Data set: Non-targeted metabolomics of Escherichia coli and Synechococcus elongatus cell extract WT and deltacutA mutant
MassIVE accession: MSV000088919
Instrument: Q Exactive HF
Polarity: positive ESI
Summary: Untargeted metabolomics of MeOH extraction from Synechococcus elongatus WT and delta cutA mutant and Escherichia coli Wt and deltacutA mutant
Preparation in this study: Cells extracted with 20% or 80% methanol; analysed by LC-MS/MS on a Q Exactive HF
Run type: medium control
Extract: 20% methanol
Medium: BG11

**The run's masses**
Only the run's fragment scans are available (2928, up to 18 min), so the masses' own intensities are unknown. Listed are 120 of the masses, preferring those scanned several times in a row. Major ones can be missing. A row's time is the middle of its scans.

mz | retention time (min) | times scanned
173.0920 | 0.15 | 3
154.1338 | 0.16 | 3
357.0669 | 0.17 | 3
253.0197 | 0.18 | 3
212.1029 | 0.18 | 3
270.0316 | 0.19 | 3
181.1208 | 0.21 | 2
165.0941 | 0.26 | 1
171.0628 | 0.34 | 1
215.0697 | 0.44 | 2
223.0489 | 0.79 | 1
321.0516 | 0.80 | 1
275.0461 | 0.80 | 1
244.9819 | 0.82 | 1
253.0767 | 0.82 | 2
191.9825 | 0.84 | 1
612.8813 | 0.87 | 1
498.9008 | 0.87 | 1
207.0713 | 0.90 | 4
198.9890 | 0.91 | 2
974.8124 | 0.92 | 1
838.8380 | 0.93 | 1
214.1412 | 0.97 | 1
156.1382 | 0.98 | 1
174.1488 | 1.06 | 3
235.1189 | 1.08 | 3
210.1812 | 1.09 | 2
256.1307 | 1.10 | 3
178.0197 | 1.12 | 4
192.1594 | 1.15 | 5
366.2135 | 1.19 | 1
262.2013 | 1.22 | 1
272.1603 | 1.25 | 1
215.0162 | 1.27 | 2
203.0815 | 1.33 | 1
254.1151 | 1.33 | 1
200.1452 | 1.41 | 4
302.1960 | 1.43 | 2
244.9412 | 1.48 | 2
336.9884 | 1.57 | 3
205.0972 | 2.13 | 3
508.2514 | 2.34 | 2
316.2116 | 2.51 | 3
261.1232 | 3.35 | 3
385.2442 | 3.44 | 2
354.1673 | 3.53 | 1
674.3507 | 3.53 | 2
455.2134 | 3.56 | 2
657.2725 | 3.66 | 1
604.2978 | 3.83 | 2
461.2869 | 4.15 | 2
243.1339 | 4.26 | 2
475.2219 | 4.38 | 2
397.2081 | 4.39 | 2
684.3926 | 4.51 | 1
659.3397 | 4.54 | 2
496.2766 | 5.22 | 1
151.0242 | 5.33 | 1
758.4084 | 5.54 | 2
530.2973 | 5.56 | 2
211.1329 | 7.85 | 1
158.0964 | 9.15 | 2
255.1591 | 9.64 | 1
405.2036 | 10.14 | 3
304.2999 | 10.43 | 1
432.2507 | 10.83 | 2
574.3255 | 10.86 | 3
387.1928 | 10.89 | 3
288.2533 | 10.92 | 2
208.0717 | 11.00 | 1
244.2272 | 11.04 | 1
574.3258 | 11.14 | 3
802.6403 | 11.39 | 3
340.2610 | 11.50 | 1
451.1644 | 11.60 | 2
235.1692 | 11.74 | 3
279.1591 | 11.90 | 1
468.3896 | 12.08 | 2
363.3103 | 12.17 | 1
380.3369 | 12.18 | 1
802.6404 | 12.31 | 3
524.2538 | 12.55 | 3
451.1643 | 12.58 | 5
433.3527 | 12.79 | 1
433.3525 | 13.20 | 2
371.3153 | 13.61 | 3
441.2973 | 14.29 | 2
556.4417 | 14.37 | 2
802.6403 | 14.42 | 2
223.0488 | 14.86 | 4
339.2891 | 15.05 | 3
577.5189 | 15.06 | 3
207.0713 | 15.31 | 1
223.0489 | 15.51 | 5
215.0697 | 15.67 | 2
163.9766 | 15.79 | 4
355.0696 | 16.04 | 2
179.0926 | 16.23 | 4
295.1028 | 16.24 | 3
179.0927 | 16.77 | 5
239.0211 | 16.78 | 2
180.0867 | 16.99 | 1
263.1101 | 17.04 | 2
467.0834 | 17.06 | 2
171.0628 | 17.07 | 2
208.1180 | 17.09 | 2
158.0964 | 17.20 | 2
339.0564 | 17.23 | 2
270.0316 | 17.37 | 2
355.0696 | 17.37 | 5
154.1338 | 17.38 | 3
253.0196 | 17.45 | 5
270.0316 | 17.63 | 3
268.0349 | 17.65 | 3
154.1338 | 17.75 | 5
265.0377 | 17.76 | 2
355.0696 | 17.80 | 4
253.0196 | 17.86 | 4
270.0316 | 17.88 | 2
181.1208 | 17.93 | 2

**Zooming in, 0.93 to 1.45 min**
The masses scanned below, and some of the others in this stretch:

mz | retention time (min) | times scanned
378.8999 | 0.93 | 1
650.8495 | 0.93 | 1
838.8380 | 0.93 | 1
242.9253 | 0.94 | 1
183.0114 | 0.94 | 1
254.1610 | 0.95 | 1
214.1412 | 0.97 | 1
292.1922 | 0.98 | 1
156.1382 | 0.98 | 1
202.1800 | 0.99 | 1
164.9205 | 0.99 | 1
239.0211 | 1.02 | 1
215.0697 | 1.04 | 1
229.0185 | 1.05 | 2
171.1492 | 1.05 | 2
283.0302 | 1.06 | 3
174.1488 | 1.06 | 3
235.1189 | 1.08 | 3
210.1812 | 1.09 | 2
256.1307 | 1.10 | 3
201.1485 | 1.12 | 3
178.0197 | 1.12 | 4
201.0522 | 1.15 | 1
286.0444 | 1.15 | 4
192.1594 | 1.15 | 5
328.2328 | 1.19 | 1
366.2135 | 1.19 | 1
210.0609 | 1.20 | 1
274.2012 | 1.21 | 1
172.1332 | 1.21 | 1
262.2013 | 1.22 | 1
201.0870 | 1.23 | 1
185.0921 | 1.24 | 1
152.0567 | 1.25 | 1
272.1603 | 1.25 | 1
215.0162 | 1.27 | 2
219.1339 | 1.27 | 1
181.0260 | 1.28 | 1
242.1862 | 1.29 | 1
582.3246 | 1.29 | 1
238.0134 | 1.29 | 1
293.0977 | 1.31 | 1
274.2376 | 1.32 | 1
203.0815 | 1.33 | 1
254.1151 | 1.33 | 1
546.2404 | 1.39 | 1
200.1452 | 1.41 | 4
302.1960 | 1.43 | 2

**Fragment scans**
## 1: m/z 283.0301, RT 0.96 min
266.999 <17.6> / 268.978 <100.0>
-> Reads as inorganic or metal-containing ion. (p = 0.80)

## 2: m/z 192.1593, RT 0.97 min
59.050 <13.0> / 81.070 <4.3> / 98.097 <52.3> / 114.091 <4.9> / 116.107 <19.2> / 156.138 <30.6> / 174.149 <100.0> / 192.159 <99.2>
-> Triisopropanolamine, C9H21NO3, [M+H]+, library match (level 2). SMILES CC(O)CN(CC(C)O)CC(C)O.
Peak formulas, by exact mass:
192.159 = C9H22NO3+ (precursor)
174.149 = C9H20NO2+
156.138 = C9H18NO+
116.107 = C6H14NO+
114.091 = C6H12NO+
98.097 = C6H12N+
81.070 = C6H9+
59.050 = C3H7O+

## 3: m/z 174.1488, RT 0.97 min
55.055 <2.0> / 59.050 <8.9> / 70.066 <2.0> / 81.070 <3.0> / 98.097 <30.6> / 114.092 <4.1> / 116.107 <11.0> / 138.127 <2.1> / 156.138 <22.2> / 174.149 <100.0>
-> The ion is C9H20NO2+. (p = 1.00).
Peak formulas, by exact mass:
174.149 = C9H20NO2+ (precursor)
156.138 = C9H18NO+
138.127 = C9H16N+
116.107 = C6H14NO+
114.092 = C6H12NO+
98.097 = C6H12N+
81.070 = C6H9+
70.066 = C4H8N+
59.050 = C3H7O+
55.055 = C4H7+

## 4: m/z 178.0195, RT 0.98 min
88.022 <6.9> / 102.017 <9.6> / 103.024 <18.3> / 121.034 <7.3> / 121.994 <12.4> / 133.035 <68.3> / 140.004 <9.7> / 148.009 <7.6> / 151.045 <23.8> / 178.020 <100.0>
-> Reads as inorganic or metal-containing ion. This scan alone may not settle the call. (p = 0.78)

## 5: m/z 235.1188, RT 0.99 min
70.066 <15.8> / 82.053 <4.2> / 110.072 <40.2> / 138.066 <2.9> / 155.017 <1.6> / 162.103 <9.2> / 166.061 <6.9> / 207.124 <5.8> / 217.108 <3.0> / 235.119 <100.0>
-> Level 2: Cyclo(his-pro) | C11H14N4O2 | [M+H]+ | O=C1NC(Cc2cnc[nH]2)C(=O)N2CCCC12.
Peak formulas, by exact mass:
235.119 = C11H15N4O2+ (precursor)
217.108 = C11H13N4O+
207.124 = C10H15N4O+
166.061 = C7H8N3O2+
162.103 = C9H12N3+
138.066 = C6H8N3O+
110.072 = C5H8N3+
70.066 = C4H8N+

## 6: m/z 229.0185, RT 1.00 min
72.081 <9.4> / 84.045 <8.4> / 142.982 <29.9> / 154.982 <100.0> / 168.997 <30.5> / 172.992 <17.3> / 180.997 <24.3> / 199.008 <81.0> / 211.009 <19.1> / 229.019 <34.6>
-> Mass differences fit H2O to 211.009, CH2O to 199.008, C2H4O2 to 168.997. Formula: undetermined. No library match.

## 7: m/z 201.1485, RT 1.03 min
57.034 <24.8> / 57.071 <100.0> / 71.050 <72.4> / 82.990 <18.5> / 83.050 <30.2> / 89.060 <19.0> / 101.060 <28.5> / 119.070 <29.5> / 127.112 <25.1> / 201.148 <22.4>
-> The ion is C11H21O3+. (p = 1.00).
Peak formulas, by exact mass:
201.148 = C11H21O3+ (precursor)
127.112 = C8H15O+
119.070 = C5H11O3+
101.060 = C5H9O2+
83.050 = C5H7O+
71.050 = C4H7O+
57.071 = C4H9+
57.034 = C3H5O+

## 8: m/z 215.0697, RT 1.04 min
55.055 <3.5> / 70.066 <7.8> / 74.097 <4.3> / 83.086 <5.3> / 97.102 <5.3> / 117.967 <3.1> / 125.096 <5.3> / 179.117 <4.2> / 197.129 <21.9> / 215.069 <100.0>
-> By mass alone: 74.097 C4H12N+, 55.055 C4H7+. Formula: undetermined. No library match.

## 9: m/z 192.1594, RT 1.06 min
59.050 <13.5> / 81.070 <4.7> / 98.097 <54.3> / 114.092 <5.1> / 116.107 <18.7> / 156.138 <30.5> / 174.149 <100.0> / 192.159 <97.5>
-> [M+H]+ of Triisopropanolamine (C9H21NO3); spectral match. CC(O)CN(CC(C)O)CC(C)O.
Peak formulas, by exact mass:
192.159 = C9H22NO3+ (precursor)
174.149 = C9H20NO2+
156.138 = C9H18NO+
116.107 = C6H14NO+
114.092 = C6H12NO+
98.097 = C6H12N+
81.070 = C6H9+
59.050 = C3H7O+

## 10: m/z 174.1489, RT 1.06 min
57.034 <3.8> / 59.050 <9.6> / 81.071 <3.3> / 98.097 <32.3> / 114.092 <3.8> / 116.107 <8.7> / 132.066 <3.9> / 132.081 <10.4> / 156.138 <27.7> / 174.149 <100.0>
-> The ion is C9H20NO2+. (p = 1.00).
Peak formulas, by exact mass:
174.149 = C9H20NO2+ (precursor)
156.138 = C9H18NO+
116.107 = C6H14NO+
114.092 = C6H12NO+
98.097 = C6H12N+
81.071 = C6H9+
59.050 = C3H7O+
57.034 = C3H5O+

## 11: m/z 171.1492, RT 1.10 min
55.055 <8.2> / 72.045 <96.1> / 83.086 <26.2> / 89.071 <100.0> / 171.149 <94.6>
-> C9H19N2O+; most likely C9H18N2O as [M+H]+. No structure assigned. (p = 0.90).
Peak formulas, by exact mass:
171.149 = C9H19N2O+ (precursor)
89.071 = C3H9N2O+
83.086 = C6H11+
72.045 = C3H6NO+
55.055 = C4H7+
Structure candidates for C9H18N2O [M+H]+, most likely first:
28% 3-Cyclohexyl-1,1-dimethylurea, CN(C)C(=O)NC1CCCCC1
72% something else

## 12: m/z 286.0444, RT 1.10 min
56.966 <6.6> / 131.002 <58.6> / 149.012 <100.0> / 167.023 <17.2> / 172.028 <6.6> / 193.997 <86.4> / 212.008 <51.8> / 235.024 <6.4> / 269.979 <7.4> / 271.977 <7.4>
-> Reads as metal adduct ion. (p = 0.62)

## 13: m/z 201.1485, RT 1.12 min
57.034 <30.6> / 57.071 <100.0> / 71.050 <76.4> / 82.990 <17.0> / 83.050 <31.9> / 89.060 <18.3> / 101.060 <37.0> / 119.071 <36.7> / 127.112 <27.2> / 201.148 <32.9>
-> The ion is C11H21O3+. (p = 1.00).
Peak formulas, by exact mass:
201.148 = C11H21O3+ (precursor)
127.112 = C8H15O+
119.071 = C5H11O3+
101.060 = C5H9O2+
83.050 = C5H7O+
71.050 = C4H7O+
57.071 = C4H9+
57.034 = C3H5O+

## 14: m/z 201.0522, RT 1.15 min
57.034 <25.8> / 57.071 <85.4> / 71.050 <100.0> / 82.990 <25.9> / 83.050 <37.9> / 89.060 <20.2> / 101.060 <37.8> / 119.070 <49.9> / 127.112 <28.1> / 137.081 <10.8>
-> [M+H]+ of C5H13O6P; best candidate, uncertain: OCC(CO)(CO)COP(O)O. (p = 0.69).
Peak formulas, by exact mass:
119.070 = C5H11O3+
101.060 = C5H9O2+
89.060 = C4H9O2+
83.050 = C5H7O+
82.990 = H4O3P+
71.050 = C4H7O+
57.071 = C4H9+
57.034 = C3H5O+
Structure candidates for C5H13O6P [M+H]+, most likely first:
69% OCC(CO)(CO)COP(O)O
31% something else

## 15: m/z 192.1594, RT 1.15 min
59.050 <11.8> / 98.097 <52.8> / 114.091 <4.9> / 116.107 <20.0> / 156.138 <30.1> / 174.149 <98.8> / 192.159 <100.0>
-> Neutral formula C9H21NO3 ([M+H]+); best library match Triisopropanolamine, SMILES CC(O)CN(CC(C)O)CC(C)O.
Peak formulas, by exact mass:
192.159 = C9H22NO3+ (precursor)
174.149 = C9H20NO2+
156.138 = C9H18NO+
116.107 = C6H14NO+
114.091 = C6H12NO+
98.097 = C6H12N+
59.050 = C3H7O+

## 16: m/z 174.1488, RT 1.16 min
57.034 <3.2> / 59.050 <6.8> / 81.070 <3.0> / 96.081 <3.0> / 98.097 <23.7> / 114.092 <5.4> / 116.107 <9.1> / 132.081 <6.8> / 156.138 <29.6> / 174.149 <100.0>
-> The ion is C9H20NO2+. (p = 1.00).
Peak formulas, by exact mass:
174.149 = C9H20NO2+ (precursor)
156.138 = C9H18NO+
116.107 = C6H14NO+
114.092 = C6H12NO+
98.097 = C6H12N+
96.081 = C6H10N+
81.070 = C6H9+
59.050 = C3H7O+
57.034 = C3H5O+

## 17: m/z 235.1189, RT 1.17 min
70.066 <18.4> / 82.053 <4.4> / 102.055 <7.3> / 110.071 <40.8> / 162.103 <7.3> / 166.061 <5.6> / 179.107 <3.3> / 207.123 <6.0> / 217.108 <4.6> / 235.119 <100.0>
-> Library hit: Cyclo(his-pro); C11H14N4O2; [M+H]+; N1C(=O)C2CCCN2C(=O)C1Cc1cnc[nH]1.
Peak formulas, by exact mass:
235.119 = C11H15N4O2+ (precursor)
207.123 = C10H15N4O+
166.061 = C7H8N3O2+
162.103 = C9H12N3+
110.071 = C5H8N3+
70.066 = C4H8N+

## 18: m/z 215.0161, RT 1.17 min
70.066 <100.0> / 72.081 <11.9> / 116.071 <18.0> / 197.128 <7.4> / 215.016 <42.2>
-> Formula: undetermined. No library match.

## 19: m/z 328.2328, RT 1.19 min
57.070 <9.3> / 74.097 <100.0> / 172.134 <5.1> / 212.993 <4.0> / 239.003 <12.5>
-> By mass alone: 172.134 C9H18NO2+, 74.097 C4H12N+, 57.070 C4H9+. Formula: undetermined. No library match.

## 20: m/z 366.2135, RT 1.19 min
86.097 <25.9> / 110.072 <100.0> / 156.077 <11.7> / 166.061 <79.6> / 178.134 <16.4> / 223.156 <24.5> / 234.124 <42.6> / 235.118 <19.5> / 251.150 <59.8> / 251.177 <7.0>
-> Tentatively CC(C)CC(N)C(=O)NC(Cc1cnc[nH]1)C(=O)N1CCCC1C(=O)O or a related isomer (C17H27N5O4, [M+H]+). (p = 0.52).
Peak formulas, by exact mass:
251.150 = C12H19N4O2+
235.118 = C11H15N4O2+
234.124 = C12H16N3O2+
223.156 = C11H19N4O+
178.134 = C10H16N3+
166.061 = C7H8N3O2+
156.077 = C6H10N3O2+
110.072 = C5H8N3+
86.097 = C5H12N+
Structure candidates for C17H27N5O4 [M+H]+, most likely first:
39% CC(C)CC(N)C(=O)NC(Cc1cnc[nH]1)C(=O)N1CCCC1C(=O)O
17% CCC(C)C(N)C(=O)NC(Cc1cnc[nH]1)C(=O)N1CCCC1C(=O)O
44% something else

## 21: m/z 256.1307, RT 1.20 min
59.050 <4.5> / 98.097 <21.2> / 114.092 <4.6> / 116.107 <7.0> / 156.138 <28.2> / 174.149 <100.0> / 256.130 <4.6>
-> By mass alone: 174.149 C9H20NO2+, 156.138 C9H18NO+, 116.107 C6H14NO+, 98.097 C6H12N+. Candidate ion formulas, none certain: C9H23NO5P+ 0.19; C11H23KNO3+ 0.08. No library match.

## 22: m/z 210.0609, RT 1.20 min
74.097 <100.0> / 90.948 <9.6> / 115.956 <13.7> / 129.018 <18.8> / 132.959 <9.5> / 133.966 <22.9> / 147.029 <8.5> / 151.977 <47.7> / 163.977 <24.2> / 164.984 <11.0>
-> Ion formula probably C6H12NO7+. The call may need more than this one scan. Much of the strong signal is not assigned to this ion.

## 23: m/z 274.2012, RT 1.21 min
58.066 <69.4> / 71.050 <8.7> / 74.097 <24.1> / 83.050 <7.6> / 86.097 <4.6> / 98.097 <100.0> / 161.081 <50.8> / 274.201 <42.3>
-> Ion formula probably C14H28NO4+. (p = 0.73).
Peak formulas, by exact mass:
274.201 = C14H28NO4+ (precursor)
161.081 = C7H13O4+
98.097 = C6H12N+
86.097 = C5H12N+
83.050 = C5H7O+
74.097 = C4H12N+
71.050 = C4H7O+
58.066 = C3H8N+

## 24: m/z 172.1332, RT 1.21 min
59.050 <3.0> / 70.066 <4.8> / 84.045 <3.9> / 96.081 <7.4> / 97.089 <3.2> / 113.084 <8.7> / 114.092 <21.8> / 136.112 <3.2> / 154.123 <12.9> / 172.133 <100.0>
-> The ion is C9H18NO2+. (p = 0.99).
Peak formulas, by exact mass:
172.133 = C9H18NO2+ (precursor)
154.123 = C9H16NO+
136.112 = C9H14N+
114.092 = C6H12NO+
96.081 = C6H10N+
84.045 = C4H6NO+
70.066 = C4H8N+
59.050 = C3H7O+

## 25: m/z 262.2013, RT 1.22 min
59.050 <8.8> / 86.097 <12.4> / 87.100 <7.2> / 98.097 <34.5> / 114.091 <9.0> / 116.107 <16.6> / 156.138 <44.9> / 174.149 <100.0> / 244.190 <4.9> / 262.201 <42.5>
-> C13H28NO4+; most likely C13H27NO4 as [M+H]+. No structure assigned. (p = 0.88).
Peak formulas, by exact mass:
262.201 = C13H28NO4+ (precursor)
174.149 = C9H20NO2+
156.138 = C9H18NO+
116.107 = C6H14NO+
114.091 = C6H12NO+
98.097 = C6H12N+
86.097 = C5H12N+
59.050 = C3H7O+

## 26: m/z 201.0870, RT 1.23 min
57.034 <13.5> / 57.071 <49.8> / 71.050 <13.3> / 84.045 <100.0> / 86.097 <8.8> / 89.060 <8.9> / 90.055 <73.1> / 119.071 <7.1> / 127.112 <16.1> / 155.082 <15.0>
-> The ion is C8H13N2O4+. (p = 0.98).
Peak formulas, by exact mass:
155.082 = C7H11N2O2+
119.071 = C5H11O3+
90.055 = C3H8NO2+
89.060 = C4H9O2+
86.097 = C5H12N+
84.045 = C4H6NO+
71.050 = C4H7O+
57.071 = C4H9+
57.034 = C3H5O+

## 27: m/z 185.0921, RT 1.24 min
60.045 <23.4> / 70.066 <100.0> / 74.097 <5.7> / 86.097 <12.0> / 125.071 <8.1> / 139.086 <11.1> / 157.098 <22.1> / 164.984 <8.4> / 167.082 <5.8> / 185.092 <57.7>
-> The ion is C8H13N2O3+. (p = 1.00).
Peak formulas, by exact mass:
185.092 = C8H13N2O3+ (precursor)
167.082 = C8H11N2O2+
157.098 = C7H13N2O2+
139.086 = C7H11N2O+
125.071 = C6H9N2O+
86.097 = C5H12N+
70.066 = C4H8N+
60.045 = C2H6NO+
Structure candidates for C8H12N2O3 [M+H]+, most likely first:
47% O=C1NC(CO)C(=O)N2CCCC12
53% something else

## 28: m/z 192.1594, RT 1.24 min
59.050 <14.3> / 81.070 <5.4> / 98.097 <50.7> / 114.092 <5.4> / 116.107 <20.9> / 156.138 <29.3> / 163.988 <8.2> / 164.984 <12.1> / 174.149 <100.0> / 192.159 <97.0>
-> Triisopropanolamine, C9H21NO3, [M+H]+, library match (level 2). SMILES CC(O)CN(CC(C)O)CC(C)O.
Peak formulas, by exact mass:
192.159 = C9H22NO3+ (precursor)
174.149 = C9H20NO2+
156.138 = C9H18NO+
116.107 = C6H14NO+
114.092 = C6H12NO+
98.097 = C6H12N+
81.070 = C6H9+
59.050 = C3H7O+

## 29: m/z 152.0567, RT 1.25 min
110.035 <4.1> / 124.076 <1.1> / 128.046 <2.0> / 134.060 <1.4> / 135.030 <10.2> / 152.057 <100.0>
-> The ion is C5H6N5O+. (p = 1.00).
Peak formulas, by exact mass:
152.057 = C5H6N5O+ (precursor)
135.030 = C5H3N4O+
110.035 = C4H4N3O+

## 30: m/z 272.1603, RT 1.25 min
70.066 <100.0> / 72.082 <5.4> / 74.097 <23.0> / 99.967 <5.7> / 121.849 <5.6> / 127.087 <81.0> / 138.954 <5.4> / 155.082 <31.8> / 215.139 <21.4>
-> The ion is C12H22N3O4+. (p = 1.00). Class: Polypeptides. May be an in-source fragment.
Peak formulas, by exact mass:
215.139 = C10H19N2O3+
155.082 = C7H11N2O2+
127.087 = C6H11N2O+
74.097 = C4H12N+
72.082 = C4H10N+
70.066 = C4H8N+

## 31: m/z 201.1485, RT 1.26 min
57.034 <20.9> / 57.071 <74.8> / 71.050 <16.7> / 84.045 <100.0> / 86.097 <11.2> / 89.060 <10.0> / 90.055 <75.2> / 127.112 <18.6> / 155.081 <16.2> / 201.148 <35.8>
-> By mass alone: 127.112 C8H15O+, 89.060 C4H9O2+, 71.050 C4H7O+. Formula: undetermined. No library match.

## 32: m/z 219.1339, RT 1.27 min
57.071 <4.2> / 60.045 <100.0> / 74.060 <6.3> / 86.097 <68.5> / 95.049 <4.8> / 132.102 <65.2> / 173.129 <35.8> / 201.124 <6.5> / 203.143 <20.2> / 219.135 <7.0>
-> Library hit: Serylleucine; C9H18N2O4; [M+H]+; CC(C)CC(NC(=O)C(N)CO)C(=O)O. Isomers are not excluded.
Peak formulas, by exact mass:
219.135 = C9H19N2O4+ (precursor)
201.124 = C9H17N2O3+
173.129 = C8H17N2O2+
132.102 = C6H14NO2+
86.097 = C5H12N+
60.045 = C2H6NO+

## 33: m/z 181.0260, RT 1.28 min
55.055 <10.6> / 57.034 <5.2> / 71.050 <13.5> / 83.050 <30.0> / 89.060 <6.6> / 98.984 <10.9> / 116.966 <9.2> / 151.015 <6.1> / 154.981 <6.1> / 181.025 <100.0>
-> The ion is C5H10O5P+. (p = 0.96).
Peak formulas, by exact mass:
181.025 = C5H10O5P+ (precursor)
151.015 = C4H8O4P+
98.984 = H4O4P+
89.060 = C4H9O2+
83.050 = C5H7O+
71.050 = C4H7O+
57.034 = C3H5O+
55.055 = C4H7+
Structure candidates for C5H9O5P [M+H]+, most likely first:
30% O=P12OCC(CO)(CO1)CO2
6% O=P1(O)OCC2(COC2)CO1 (in silico)
64% something else

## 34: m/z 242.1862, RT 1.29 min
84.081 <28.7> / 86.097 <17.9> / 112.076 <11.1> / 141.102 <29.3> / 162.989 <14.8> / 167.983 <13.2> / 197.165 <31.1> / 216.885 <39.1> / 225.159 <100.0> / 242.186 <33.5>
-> C12H24N3O2+; most likely C12H23N3O2 as [M+H]+. No structure assigned. (p = 0.71).
Peak formulas, by exact mass:
242.186 = C12H24N3O2+ (precursor)
225.159 = C12H21N2O2+
197.165 = C11H21N2O+
141.102 = C7H13N2O+
112.076 = C6H10NO+
86.097 = C5H12N+
84.081 = C5H10N+
Structure candidates for C12H23N3O2 [M+H]+, most likely first:
40% 3-(4-aminobutyl)-6-(2-methylpropyl)piperazine-2,5-dione, CC(C)CC1NC(=O)C(CCCCN)NC1=O
10% 3-(4-aminobutyl)-6-[(2S)-butan-2-yl]piperazine-2,5-dione, CCC(C)C1NC(=O)C(CCCCN)NC1=O (in silico)
50% something else

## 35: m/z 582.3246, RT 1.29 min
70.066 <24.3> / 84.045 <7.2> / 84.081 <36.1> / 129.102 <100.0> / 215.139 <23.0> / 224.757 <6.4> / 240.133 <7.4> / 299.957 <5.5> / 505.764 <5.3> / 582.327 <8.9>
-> C26H44N7O8+; most likely C26H43N7O8 as [M+H]+. No structure assigned. (p = 0.92). Class: Polypeptides.
Peak formulas, by exact mass:
582.327 = C26H44N7O8+ (precursor)
215.139 = C10H19N2O3+
129.102 = C6H13N2O+
84.081 = C5H10N+
84.045 = C4H6NO+
70.066 = C4H8N+
Structure candidates for C26H43N7O8 [M+H]+, most likely first:
21% CC(C)C(NC(=O)C1CCCN1C(=O)C(CCCCN)NC(=O)C(CCC(N)=O)NC(=O)C1CCC(=O)N1)C(=O)O (in silico)
79% something else

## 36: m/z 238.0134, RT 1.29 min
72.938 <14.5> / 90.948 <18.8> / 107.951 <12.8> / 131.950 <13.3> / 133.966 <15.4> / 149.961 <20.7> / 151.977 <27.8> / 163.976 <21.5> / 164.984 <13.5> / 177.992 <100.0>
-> Reads as inorganic or metal-containing ion. (p = 0.80)

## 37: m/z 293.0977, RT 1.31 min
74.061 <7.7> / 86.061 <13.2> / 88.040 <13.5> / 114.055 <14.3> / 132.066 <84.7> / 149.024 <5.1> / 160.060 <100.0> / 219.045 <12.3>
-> Neutral formula C10H16N2O8 ([M+H]+); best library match EDTA, SMILES C(C(=O)O)N(CCN(CC(=O)O)CC(=O)O)CC(=O)O. A positional isomer or stereoisomer could give the same spectrum.
Peak formulas, by exact mass:
160.060 = C6H10NO4+
132.066 = C5H10NO3+
114.055 = C5H8NO2+
88.040 = C3H6NO2+
86.061 = C4H8NO+
74.061 = C3H8NO+

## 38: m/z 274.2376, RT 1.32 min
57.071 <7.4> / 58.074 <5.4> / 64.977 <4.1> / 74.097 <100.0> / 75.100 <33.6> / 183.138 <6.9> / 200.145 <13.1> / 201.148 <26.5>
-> Ion formula probably C15H32NO3+. (p = 0.85).
Peak formulas, by exact mass:
201.148 = C11H21O3+
74.097 = C4H12N+
57.071 = C4H9+

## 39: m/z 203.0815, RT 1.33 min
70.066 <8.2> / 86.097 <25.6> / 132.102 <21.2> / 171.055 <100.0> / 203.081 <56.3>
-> The ion is C11H11N2O2+. (p = 0.92).
Peak formulas, by exact mass:
203.081 = C11H11N2O2+ (precursor)
171.055 = C10H7N2O+

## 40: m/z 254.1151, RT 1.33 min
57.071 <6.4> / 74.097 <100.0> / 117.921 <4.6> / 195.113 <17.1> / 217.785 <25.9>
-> By mass alone: 74.097 C4H12N+. Candidate ion formulas, none certain: C9H21NO5P+ 0.20. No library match.

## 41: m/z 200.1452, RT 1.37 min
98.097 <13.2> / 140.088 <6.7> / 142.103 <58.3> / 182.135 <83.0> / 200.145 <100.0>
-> C9H18BNO3, seen as [M+H]+. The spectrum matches Triisopropanolamine borate, O1B2OC(C)CN(CC1C)CC(C)O2 (MSI level 2).

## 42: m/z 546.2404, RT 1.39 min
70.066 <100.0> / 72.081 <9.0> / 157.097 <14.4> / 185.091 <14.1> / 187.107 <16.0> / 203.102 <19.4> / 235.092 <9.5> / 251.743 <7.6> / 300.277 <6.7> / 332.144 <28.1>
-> By mass alone: 157.097 C7H13N2O2+, 72.081 C4H10N+, 70.066 C4H8N+. Candidate ion formulas, none certain: C22H36N5O11+ 0.08. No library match.

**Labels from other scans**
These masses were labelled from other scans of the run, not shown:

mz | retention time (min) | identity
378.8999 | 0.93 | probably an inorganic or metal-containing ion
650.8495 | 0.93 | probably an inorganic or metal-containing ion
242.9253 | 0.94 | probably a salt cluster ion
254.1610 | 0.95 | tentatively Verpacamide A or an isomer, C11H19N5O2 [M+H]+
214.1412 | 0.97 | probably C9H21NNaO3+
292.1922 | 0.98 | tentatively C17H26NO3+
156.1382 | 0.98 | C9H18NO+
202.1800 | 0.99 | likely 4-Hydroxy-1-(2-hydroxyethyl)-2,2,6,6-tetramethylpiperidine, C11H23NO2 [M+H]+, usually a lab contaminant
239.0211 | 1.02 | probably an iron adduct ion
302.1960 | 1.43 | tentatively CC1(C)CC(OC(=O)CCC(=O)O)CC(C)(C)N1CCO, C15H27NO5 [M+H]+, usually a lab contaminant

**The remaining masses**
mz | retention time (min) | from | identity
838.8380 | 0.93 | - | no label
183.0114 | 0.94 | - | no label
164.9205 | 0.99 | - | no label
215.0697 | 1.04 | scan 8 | no label
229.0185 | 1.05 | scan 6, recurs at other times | no label (perhaps background, or a peak's tail)
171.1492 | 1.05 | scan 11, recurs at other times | probably C9H18N2O [M+H]+ (perhaps background, or a peak's tail)
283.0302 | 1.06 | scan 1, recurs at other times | probably an inorganic or metal-containing ion (perhaps background, or a peak's tail)
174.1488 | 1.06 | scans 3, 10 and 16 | C9H20NO2+
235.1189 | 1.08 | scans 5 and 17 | putatively Cyclo(his-pro), C11H14N4O2 [M+H]+
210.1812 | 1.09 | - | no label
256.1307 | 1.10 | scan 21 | no label
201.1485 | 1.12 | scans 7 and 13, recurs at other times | C11H21O3+ (perhaps background, or a peak's tail)
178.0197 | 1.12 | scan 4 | probably an inorganic or metal-containing ion
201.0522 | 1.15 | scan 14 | tentatively OCC(CO)(CO)COP(O)O, C5H13O6P [M+H]+, usually a lab contaminant
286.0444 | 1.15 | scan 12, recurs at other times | probably a metal adduct ion (perhaps background, or a peak's tail)
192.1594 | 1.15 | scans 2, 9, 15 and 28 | putatively Triisopropanolamine, C9H21NO3 [M+H]+, usually a lab contaminant
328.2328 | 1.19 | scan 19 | no label
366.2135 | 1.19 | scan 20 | tentatively CC(C)CC(N)C(=O)NC(Cc1cnc[nH]1)C(=O)N1CCCC1C(=O)O or an isomer, C17H27N5O4 [M+H]+
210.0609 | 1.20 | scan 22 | tentatively C6H12NO7+ (the spectrum may be mixed)
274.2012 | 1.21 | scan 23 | tentatively C14H28NO4+
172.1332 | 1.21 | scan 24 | C9H18NO2+
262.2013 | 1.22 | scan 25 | probably C13H27NO4 [M+H]+
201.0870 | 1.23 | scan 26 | C8H13N2O4+
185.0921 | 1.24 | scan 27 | C8H13N2O3+
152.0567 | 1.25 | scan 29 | C5H6N5O+
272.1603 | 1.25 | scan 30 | C12H22N3O4+
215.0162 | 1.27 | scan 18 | no label
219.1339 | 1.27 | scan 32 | putatively Serylleucine or an isomer, C9H18N2O4 [M+H]+
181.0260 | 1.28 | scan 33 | C5H10O5P+
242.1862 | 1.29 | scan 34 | probably C12H23N3O2 [M+H]+
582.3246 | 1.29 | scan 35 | probably C26H43N7O8 [M+H]+
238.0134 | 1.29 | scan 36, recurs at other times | probably an inorganic or metal-containing ion (perhaps background, or a peak's tail)
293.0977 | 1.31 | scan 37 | putatively EDTA, C10H16N2O8 [M+H]+, usually a lab contaminant
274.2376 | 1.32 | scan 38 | tentatively C15H32NO3+
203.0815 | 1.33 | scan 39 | C11H11N2O2+
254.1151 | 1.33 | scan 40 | no label
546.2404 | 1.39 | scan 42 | no label
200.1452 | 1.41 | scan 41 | putatively Triisopropanolamine borate, C9H18BNO3 [M+H]+, usually a lab contaminant